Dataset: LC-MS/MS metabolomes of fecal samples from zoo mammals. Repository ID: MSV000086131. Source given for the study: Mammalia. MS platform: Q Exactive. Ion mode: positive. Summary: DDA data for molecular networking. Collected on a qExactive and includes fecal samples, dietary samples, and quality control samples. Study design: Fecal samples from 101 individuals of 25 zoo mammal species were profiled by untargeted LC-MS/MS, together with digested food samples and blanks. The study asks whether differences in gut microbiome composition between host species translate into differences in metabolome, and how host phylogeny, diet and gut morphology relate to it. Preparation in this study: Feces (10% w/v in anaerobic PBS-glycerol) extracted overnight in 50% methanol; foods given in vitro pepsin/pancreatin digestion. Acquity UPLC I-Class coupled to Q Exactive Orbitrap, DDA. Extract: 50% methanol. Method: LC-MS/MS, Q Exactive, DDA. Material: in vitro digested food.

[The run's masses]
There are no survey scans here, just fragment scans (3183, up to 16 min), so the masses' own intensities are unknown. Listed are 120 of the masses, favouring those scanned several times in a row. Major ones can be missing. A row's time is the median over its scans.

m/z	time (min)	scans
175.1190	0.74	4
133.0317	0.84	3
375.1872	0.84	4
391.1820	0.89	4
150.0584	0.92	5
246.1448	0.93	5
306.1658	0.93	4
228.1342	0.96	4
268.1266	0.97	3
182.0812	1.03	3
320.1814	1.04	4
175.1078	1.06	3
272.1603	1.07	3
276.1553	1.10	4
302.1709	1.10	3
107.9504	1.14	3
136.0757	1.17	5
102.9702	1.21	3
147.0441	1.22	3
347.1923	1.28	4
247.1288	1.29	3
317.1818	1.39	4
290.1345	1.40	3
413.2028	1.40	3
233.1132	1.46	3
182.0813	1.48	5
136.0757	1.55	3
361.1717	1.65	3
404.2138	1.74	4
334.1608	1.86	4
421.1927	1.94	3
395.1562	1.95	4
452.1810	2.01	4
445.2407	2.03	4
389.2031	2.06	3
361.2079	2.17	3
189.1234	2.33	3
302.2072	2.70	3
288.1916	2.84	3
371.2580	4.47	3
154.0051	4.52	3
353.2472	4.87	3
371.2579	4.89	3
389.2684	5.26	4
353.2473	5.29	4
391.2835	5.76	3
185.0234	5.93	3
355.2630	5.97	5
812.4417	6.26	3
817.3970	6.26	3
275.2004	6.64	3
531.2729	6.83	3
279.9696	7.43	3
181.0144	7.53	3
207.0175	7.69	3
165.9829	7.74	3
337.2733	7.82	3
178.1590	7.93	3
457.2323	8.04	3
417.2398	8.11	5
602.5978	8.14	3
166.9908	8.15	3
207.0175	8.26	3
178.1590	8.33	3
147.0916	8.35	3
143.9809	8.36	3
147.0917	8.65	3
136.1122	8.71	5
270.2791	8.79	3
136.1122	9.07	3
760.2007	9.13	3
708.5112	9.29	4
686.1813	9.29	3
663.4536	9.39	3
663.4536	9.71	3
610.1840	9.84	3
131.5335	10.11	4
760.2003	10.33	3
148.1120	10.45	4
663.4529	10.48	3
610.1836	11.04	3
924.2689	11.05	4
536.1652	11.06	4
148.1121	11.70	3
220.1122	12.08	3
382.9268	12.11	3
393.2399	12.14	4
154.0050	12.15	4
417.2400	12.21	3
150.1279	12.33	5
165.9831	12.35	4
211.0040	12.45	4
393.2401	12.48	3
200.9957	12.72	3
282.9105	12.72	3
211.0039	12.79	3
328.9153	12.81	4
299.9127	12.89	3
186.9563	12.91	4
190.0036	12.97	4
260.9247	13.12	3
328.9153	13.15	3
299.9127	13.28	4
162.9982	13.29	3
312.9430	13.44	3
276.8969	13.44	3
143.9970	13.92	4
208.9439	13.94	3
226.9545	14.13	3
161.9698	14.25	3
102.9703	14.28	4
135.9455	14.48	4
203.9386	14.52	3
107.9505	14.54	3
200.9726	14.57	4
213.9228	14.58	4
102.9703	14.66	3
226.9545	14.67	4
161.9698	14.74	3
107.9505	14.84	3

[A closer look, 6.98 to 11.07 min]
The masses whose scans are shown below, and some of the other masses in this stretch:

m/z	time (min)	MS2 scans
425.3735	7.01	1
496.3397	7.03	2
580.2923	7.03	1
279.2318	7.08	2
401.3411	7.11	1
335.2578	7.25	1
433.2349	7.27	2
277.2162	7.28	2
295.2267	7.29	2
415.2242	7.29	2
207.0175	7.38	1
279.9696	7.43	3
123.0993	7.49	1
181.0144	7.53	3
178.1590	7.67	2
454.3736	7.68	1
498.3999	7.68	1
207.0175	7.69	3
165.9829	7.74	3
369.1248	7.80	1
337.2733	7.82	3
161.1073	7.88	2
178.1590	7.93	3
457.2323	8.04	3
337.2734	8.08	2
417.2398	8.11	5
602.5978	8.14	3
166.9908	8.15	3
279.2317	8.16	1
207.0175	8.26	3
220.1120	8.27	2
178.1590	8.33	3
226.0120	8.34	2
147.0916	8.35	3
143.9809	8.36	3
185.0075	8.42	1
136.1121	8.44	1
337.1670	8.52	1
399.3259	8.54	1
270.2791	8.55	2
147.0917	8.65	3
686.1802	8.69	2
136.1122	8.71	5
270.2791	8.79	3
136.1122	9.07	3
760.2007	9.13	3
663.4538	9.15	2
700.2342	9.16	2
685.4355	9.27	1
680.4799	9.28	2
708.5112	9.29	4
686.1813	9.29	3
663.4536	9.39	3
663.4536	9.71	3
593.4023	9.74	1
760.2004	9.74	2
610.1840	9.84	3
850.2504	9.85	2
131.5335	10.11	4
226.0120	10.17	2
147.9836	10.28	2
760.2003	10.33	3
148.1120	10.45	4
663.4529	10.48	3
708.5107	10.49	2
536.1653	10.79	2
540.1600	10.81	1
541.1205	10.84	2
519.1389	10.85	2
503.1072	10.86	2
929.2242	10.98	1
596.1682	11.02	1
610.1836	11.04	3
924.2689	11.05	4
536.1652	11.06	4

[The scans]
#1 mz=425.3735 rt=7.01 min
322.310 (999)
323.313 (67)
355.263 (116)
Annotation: Tentatively CCCCCCCCC=CCCCCCCCC(=O)NCCC[N+](C)(C)CC(=O)[O-] or a related isomer (C25H48N2O3, [M+H]+). (p = 0.69).
Peak assignments:
  322.310 C21H40NO+

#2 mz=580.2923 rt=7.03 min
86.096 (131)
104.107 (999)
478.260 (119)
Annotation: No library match. No confident formula. Small ions: 104.107 C5H14NO+, 86.096 C5H12N+.

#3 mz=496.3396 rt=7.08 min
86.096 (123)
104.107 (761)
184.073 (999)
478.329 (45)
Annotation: Lipid: LPC 16:0 (C24H50NO7P, [M+H]+).
Peak assignments:
  86.096 C5H12N+
  104.107 C5H14NO+
  184.073 C5H15NO4P+
  478.329 C24H49NO6P+ (H2O lost)

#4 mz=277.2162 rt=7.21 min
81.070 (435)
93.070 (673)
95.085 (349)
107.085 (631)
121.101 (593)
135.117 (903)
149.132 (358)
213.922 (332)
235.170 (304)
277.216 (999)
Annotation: The ion is C18H29O2+. (p = 1.00).
Peak assignments:
  81.070 C6H9+
  93.070 C7H9+
  95.085 C7H11+
  107.085 C8H11+
  121.101 C9H13+
  135.117 C10H15+
  149.132 C11H17+
  235.170 C15H23O2+ (C3H6 lost)
  277.216 precursor

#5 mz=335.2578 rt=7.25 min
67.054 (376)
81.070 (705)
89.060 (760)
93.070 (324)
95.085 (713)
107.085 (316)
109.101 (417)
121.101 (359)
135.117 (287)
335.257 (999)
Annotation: A weak lead: MG 18:3, C21H36O4, [M+H-H2O]+. (p = 0.57).
Peak assignments:
  67.054 C5H7+
  81.070 C6H9+
  93.070 C7H9+
  95.085 C7H11+
  107.085 C8H11+
  109.101 C8H13+
  121.101 C9H13+
  135.117 C10H15+
  335.257 precursor

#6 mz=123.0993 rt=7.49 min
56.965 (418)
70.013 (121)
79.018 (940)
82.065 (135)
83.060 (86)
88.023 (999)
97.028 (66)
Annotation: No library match. No confident formula.

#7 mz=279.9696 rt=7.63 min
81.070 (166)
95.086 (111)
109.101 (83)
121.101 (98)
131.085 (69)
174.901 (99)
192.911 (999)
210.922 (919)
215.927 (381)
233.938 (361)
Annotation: Likely inorganic or metal-containing ion. (p = 0.80)

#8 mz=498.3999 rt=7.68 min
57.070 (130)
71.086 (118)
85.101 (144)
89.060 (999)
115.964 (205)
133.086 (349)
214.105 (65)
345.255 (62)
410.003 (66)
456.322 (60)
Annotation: Tentatively CCCCCCCCCCCOCCOCCOCCOCCOCCOCCOCCO or a related isomer (C25H52O8, [M+NH4]+). (p = 0.52).
Peak assignments:
  57.070 C4H9+
  71.086 C5H11+
  85.101 C6H13+
  89.060 C4H9O2+
  133.086 C6H13O3+

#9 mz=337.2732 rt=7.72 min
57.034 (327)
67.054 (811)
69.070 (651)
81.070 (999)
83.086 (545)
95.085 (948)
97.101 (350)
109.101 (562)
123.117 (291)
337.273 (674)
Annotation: The ion is C21H37O3+. (p = 1.00).
Peak assignments:
  57.034 C3H5O+
  67.054 C5H7+
  69.070 C5H9+
  81.070 C6H9+
  83.086 C6H11+
  95.085 C7H11+
  97.101 C7H13+
  109.101 C8H13+
  123.117 C9H15+
  337.273 precursor

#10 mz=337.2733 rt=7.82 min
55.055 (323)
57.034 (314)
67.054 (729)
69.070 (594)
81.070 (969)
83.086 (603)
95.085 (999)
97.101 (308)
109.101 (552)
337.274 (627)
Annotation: [M+H-H2O]+ of MG 18:2, C21H38O4. (p = 0.91).
Peak assignments:
  55.055 C4H7+
  57.034 C3H5O+
  67.054 C5H7+
  69.070 C5H9+
  81.070 C6H9+
  83.086 C6H11+
  95.085 C7H11+
  97.101 C7H13+
  109.101 C8H13+
  337.274 precursor

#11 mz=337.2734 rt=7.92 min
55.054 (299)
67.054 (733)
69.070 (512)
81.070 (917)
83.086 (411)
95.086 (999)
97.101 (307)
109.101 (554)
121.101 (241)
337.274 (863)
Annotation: The ion is C21H37O3+. (p = 1.00).
Peak assignments:
  55.054 C4H7+
  67.054 C5H7+
  69.070 C5H9+
  81.070 C6H9+
  83.086 C6H11+
  95.086 C7H11+
  97.101 C7H13+
  109.101 C8H13+
  121.101 C9H13+
  337.274 precursor

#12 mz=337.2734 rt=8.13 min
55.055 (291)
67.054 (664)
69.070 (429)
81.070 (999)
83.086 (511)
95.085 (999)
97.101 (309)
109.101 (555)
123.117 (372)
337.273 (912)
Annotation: The ion is C21H37O3+. (p = 1.00).
Peak assignments:
  55.055 C4H7+
  67.054 C5H7+
  69.070 C5H9+
  81.070 C6H9+
  83.086 C6H11+
  95.085 C7H11+
  97.101 C7H13+
  109.101 C8H13+
  123.117 C9H15+
  337.273 precursor

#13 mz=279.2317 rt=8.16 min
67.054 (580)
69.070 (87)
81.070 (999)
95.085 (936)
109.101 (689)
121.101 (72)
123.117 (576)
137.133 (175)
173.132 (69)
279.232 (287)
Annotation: The ion is C18H31O2+. (p = 1.00). Likely class: Fatty Acyls.
Peak assignments:
  67.054 C5H7+
  69.070 C5H9+
  81.070 C6H9+
  95.085 C7H11+
  109.101 C8H13+
  121.101 C9H13+
  123.117 C9H15+
  137.133 C10H17+
  279.232 precursor

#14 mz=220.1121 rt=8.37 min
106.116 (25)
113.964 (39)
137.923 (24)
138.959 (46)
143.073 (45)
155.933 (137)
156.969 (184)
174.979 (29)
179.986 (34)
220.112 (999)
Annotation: Ion formula probably C16H14N+. This spectrum alone may not be enough to confirm it.

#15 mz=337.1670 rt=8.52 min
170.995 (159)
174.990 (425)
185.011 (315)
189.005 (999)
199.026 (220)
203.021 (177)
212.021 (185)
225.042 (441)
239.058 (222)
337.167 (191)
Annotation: Likely metal adduct ion. (p = 0.88)

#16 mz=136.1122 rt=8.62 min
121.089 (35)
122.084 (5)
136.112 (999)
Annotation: The ion is C9H14N+. (p = 1.00).
Peak assignments:
  121.089 C8H11N+•
  136.112 precursor

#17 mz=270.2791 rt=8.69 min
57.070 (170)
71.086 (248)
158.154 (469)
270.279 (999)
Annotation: Ion C17H36NO+, likely [M+H]+ of C17H35NO; structure open. (p = 0.97).
Candidates for C17H35NO [M+H]+, with the chance of each:
  N,N-bis(2-ethylhexyl)formamide, CCCCC(CC)CN(C=O)CC(CC)CCCC (0.28)
  N,N-dioctylformamide, CCCCCCCCN(C=O)CCCCCCCC (0.06)
  N-octylnonanamide, CCCCCCCCNC(=O)CCCCCCCC (0.04)
  none of these (0.62)
Peak assignments:
  57.070 C4H9+
  71.086 C5H11+
  158.154 C9H20NO+
  270.279 precursor

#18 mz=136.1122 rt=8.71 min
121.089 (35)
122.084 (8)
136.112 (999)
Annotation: The ion is C9H14N+. (p = 1.00).
Peak assignments:
  121.089 C8H11N+•
  136.112 precursor

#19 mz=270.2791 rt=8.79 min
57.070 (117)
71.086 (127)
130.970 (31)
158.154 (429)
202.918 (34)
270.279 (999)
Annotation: Ion C17H36NO+, likely [M+H]+ of C17H35NO; structure open. (p = 0.97).
Candidates for C17H35NO [M+H]+, with the chance of each:
  N,N-bis(2-ethylhexyl)formamide, CCCCC(CC)CN(C=O)CC(CC)CCCC (0.28)
  N,N-dioctylformamide, CCCCCCCCN(C=O)CCCCCCCC (0.06)
  N-octylnonanamide, CCCCCCCCNC(=O)CCCCCCCC (0.04)
  none of these (0.62)
Peak assignments:
  57.070 C4H9+
  71.086 C5H11+
  158.154 C9H20NO+
  270.279 precursor

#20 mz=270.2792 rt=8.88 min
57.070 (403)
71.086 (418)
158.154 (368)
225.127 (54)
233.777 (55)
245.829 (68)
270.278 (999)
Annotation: Ion C17H36NO+, likely [M+H]+ of C17H35NO; structure open. (p = 0.97).
Candidates for C17H35NO [M+H]+, with the chance of each:
  N,N-bis(2-ethylhexyl)formamide, CCCCC(CC)CN(C=O)CC(CC)CCCC (0.28)
  N,N-dioctylformamide, CCCCCCCCN(C=O)CCCCCCCC (0.06)
  N-octylnonanamide, CCCCCCCCNC(=O)CCCCCCCC (0.04)
  none of these (0.62)
Peak assignments:
  57.070 C4H9+
  71.086 C5H11+
  158.154 C9H20NO+
  270.278 precursor

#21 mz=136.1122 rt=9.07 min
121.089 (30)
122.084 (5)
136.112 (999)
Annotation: The ion is C9H14N+. (p = 1.00).
Peak assignments:
  121.089 C8H11N+•
  136.112 precursor

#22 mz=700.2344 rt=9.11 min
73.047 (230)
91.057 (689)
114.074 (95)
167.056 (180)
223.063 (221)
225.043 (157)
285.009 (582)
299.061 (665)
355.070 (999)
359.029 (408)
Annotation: Likely siloxane background ion. (p = 0.95)

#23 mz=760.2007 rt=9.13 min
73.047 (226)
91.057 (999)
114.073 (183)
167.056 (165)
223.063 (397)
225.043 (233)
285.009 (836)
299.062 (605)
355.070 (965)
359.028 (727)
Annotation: Likely siloxane background ion. (p = 0.95)

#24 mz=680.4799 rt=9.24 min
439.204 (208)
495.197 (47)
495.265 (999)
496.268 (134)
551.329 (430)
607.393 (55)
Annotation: Tentatively Tris(2,4-di-tert-butylphenyl)phosphate, CC(C)(C)c1ccc(OP(=O)(Oc2ccc(C(C)(C)C)cc2C(C)(C)C)Oc2ccc(C(C)(C)C)cc2C(C)(C)C)c(C(C)(C)C)c1 or a related isomer (C42H63O4P, [M+NH4]+). (p = 0.64).
Candidates for C42H63O4P [M+NH4]+, with the chance of each:
  Tris(2,4-di-tert-butylphenyl)phosphate, CC(C)(C)c1ccc(OP(=O)(Oc2ccc(C(C)(C)C)cc2C(C)(C)C)Oc2ccc(C(C)(C)C)cc2C(C)(C)C)c(C(C)(C)C)c1 (0.21)
  tris(3,5-ditert-butylphenyl) phosphate, CC(C)(C)c1cc(OP(=O)(Oc2cc(C(C)(C)C)cc(C(C)(C)C)c2)Oc2cc(C(C)(C)C)cc(C(C)(C)C)c2)cc(C(C)(C)C)c1 (0.05)
  none of these (0.74)
Peak assignments:
  439.204 C26H32O4P+
  495.265 C30H40O4P+
  551.329 C34H48O4P+

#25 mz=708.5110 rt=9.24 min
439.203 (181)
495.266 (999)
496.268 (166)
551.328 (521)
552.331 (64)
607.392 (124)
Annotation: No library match. Tentative formulas, best first: C44H71NO4P+, score 0.17.

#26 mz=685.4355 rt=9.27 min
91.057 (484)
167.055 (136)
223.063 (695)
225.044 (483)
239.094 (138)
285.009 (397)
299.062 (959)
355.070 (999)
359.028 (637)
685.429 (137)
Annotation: Appears at about the same time as scan 24, and together they fit one molecule, C42H63O4P, as [M+NH4]+ there and [M+Na]+ here. Going by this scan only: Likely siloxane background ion. (p = 0.95)

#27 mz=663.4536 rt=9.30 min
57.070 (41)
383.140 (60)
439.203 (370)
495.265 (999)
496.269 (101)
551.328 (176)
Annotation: Likely Tris(2,4-di-tert-butylphenyl)phosphate, CC(C)(C)c1ccc(OP(=O)(Oc2ccc(C(C)(C)C)cc2C(C)(C)C)Oc2ccc(C(C)(C)C)cc2C(C)(C)C)c(C(C)(C)C)c1 (C42H63O4P, [M+H]+). (p = 0.82). Likely class: Organic phosphoric acids and derivatives.
Candidates for C42H63O4P [M+H]+, with the chance of each:
  Tris(2,4-di-tert-butylphenyl)phosphate, CC(C)(C)c1ccc(OP(=O)(Oc2ccc(C(C)(C)C)cc2C(C)(C)C)Oc2ccc(C(C)(C)C)cc2C(C)(C)C)c(C(C)(C)C)c1 (0.82)
  none of these (0.18)
Peak assignments:
  57.070 C4H9+
  383.140 C22H24O4P+
  439.203 C26H32O4P+
  495.265 C30H40O4P+
  551.328 C34H48O4P+

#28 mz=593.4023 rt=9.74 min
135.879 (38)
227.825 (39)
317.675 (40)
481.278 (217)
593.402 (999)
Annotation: Ion formula probably C32H58NaO8+. (p = 0.89). Likely class: Carboxylic acids and derivatives.
Candidates for C32H58O8 [M+Na]+, with the chance of each:
  tris(2-ethylhexyl) 2-acetyloxypropane-1,2,3-tricarboxylate, CCCCC(CC)COC(=O)CC(CC(=O)OCC(CC)CCCC)(OC(C)=O)C(=O)OCC(CC)CCCC (0.49)
  none of these (0.51)
Peak assignments:
  481.278 C24H42NaO8+
  593.402 precursor

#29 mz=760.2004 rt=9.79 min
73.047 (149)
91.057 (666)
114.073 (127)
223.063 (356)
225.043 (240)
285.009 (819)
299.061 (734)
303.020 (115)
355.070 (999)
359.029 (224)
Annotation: Likely siloxane background ion. (p = 0.95)

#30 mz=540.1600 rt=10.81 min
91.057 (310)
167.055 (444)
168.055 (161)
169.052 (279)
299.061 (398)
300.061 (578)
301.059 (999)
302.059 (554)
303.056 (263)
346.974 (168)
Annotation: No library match. No confident formula.

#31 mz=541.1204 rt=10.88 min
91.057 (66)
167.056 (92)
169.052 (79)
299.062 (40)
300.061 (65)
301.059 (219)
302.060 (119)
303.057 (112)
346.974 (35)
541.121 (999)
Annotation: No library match. No confident formula.

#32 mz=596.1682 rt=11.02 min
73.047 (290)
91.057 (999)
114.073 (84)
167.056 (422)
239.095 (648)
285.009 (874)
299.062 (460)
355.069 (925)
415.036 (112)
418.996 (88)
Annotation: Likely siloxane background ion. (p = 0.95)

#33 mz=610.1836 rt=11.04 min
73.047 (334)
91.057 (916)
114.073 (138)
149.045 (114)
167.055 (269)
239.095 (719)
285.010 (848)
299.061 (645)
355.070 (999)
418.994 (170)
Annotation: Likely siloxane background ion. (p = 0.95)

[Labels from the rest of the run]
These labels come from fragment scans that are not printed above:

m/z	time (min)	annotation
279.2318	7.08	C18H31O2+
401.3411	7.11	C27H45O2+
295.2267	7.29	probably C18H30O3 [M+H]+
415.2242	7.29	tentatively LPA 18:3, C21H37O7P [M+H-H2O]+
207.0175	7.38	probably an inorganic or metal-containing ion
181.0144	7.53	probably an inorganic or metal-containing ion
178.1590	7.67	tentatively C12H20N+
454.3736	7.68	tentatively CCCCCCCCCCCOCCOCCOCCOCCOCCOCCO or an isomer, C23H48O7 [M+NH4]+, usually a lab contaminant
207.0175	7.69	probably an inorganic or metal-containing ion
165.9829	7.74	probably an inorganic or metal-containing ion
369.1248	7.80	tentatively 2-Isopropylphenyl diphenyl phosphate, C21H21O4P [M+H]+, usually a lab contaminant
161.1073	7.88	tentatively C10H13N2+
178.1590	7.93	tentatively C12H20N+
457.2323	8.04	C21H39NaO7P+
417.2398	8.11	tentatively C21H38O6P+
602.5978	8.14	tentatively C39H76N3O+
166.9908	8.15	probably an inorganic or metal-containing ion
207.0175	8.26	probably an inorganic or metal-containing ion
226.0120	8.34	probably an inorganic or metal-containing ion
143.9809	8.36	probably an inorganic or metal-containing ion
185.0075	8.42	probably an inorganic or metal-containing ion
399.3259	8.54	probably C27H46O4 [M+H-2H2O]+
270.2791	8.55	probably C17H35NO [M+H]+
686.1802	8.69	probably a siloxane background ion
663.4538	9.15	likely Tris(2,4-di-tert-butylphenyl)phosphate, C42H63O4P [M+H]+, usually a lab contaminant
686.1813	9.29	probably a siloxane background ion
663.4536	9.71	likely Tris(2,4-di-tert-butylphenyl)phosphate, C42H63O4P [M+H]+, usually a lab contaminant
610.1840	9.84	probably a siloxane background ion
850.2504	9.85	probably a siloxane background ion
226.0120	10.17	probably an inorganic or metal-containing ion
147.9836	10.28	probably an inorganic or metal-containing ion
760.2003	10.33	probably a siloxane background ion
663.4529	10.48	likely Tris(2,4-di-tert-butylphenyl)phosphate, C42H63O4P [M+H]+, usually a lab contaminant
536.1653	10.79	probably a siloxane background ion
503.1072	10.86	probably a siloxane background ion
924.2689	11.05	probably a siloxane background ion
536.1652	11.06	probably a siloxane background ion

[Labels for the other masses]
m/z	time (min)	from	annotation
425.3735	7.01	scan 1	tentatively CCCCCCCCC=CCCCCCCCC(=O)NCCC[N+](C)(C)CC(=O)[O-] or an isomer, C25H48N2O3 [M+H]+, usually a lab contaminant
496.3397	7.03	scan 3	LPC 16:0, C24H50NO7P [M+H]+
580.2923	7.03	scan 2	no label
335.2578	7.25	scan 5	tentatively MG 18:3, C21H36O4 [M+H-H2O]+
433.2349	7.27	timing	probably [M+H]+ of the molecule that gives 415.2242 (tentatively LPA 18:3)
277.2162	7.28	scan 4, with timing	probably [M+H-H2O]+ of the molecule that gives 295.2267 (C18H30O3)
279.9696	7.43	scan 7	probably an inorganic or metal-containing ion
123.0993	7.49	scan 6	no label
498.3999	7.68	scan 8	tentatively CCCCCCCCCCCOCCOCCOCCOCCOCCOCCOCCO or an isomer, C25H52O8 [M+NH4]+, usually a lab contaminant
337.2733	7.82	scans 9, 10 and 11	MG 18:2, C21H38O4 [M+H-H2O]+
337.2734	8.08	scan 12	C21H37O3+
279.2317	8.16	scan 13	C18H31O2+
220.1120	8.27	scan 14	tentatively C16H14N+
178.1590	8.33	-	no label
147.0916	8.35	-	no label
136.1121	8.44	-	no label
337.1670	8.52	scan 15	probably a metal adduct ion
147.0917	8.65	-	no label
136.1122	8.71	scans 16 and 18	C9H14N+
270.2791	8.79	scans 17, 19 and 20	probably C17H35NO [M+H]+
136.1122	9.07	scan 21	C9H14N+
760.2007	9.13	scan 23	probably a siloxane background ion
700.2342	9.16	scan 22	probably a siloxane background ion
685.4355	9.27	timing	probably [M+Na]+ of the molecule that gives 680.4799 (tentatively Tris(2,4-di-tert-butylphenyl)phosphate or an isomer), usually a lab contaminant
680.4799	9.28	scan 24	tentatively Tris(2,4-di-tert-butylphenyl)phosphate or an isomer, C42H63O4P [M+NH4]+, usually a lab contaminant
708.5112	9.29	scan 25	no label
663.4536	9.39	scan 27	likely Tris(2,4-di-tert-butylphenyl)phosphate, C42H63O4P [M+H]+, usually a lab contaminant
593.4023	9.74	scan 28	tentatively C32H58NaO8+
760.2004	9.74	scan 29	probably a siloxane background ion
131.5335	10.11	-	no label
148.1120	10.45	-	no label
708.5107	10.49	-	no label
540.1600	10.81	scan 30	no label
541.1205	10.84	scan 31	no label
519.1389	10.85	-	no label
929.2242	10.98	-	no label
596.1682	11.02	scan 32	probably a siloxane background ion
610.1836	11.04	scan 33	probably a siloxane background ion

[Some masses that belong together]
- At 7.29 min, 2 masses probably come from one molecule, C18H30O3: 295.2267 [M+H]+ and 277.2162 [M+H-H2O]+.
- At 7.29 min, 2 masses probably come from one molecule, tentatively LPA 18:3 (C21H37O7P): 415.2242 [M+H-H2O]+ and 433.2349 [M+H]+.
- At 9.28 min, 2 masses probably come from one molecule, tentatively Tris(2,4-di-tert-butylphenyl)phosphate or an isomer (C42H63O4P), usually a lab contaminant: 680.4799 [M+NH4]+ and 685.4355 [M+Na]+.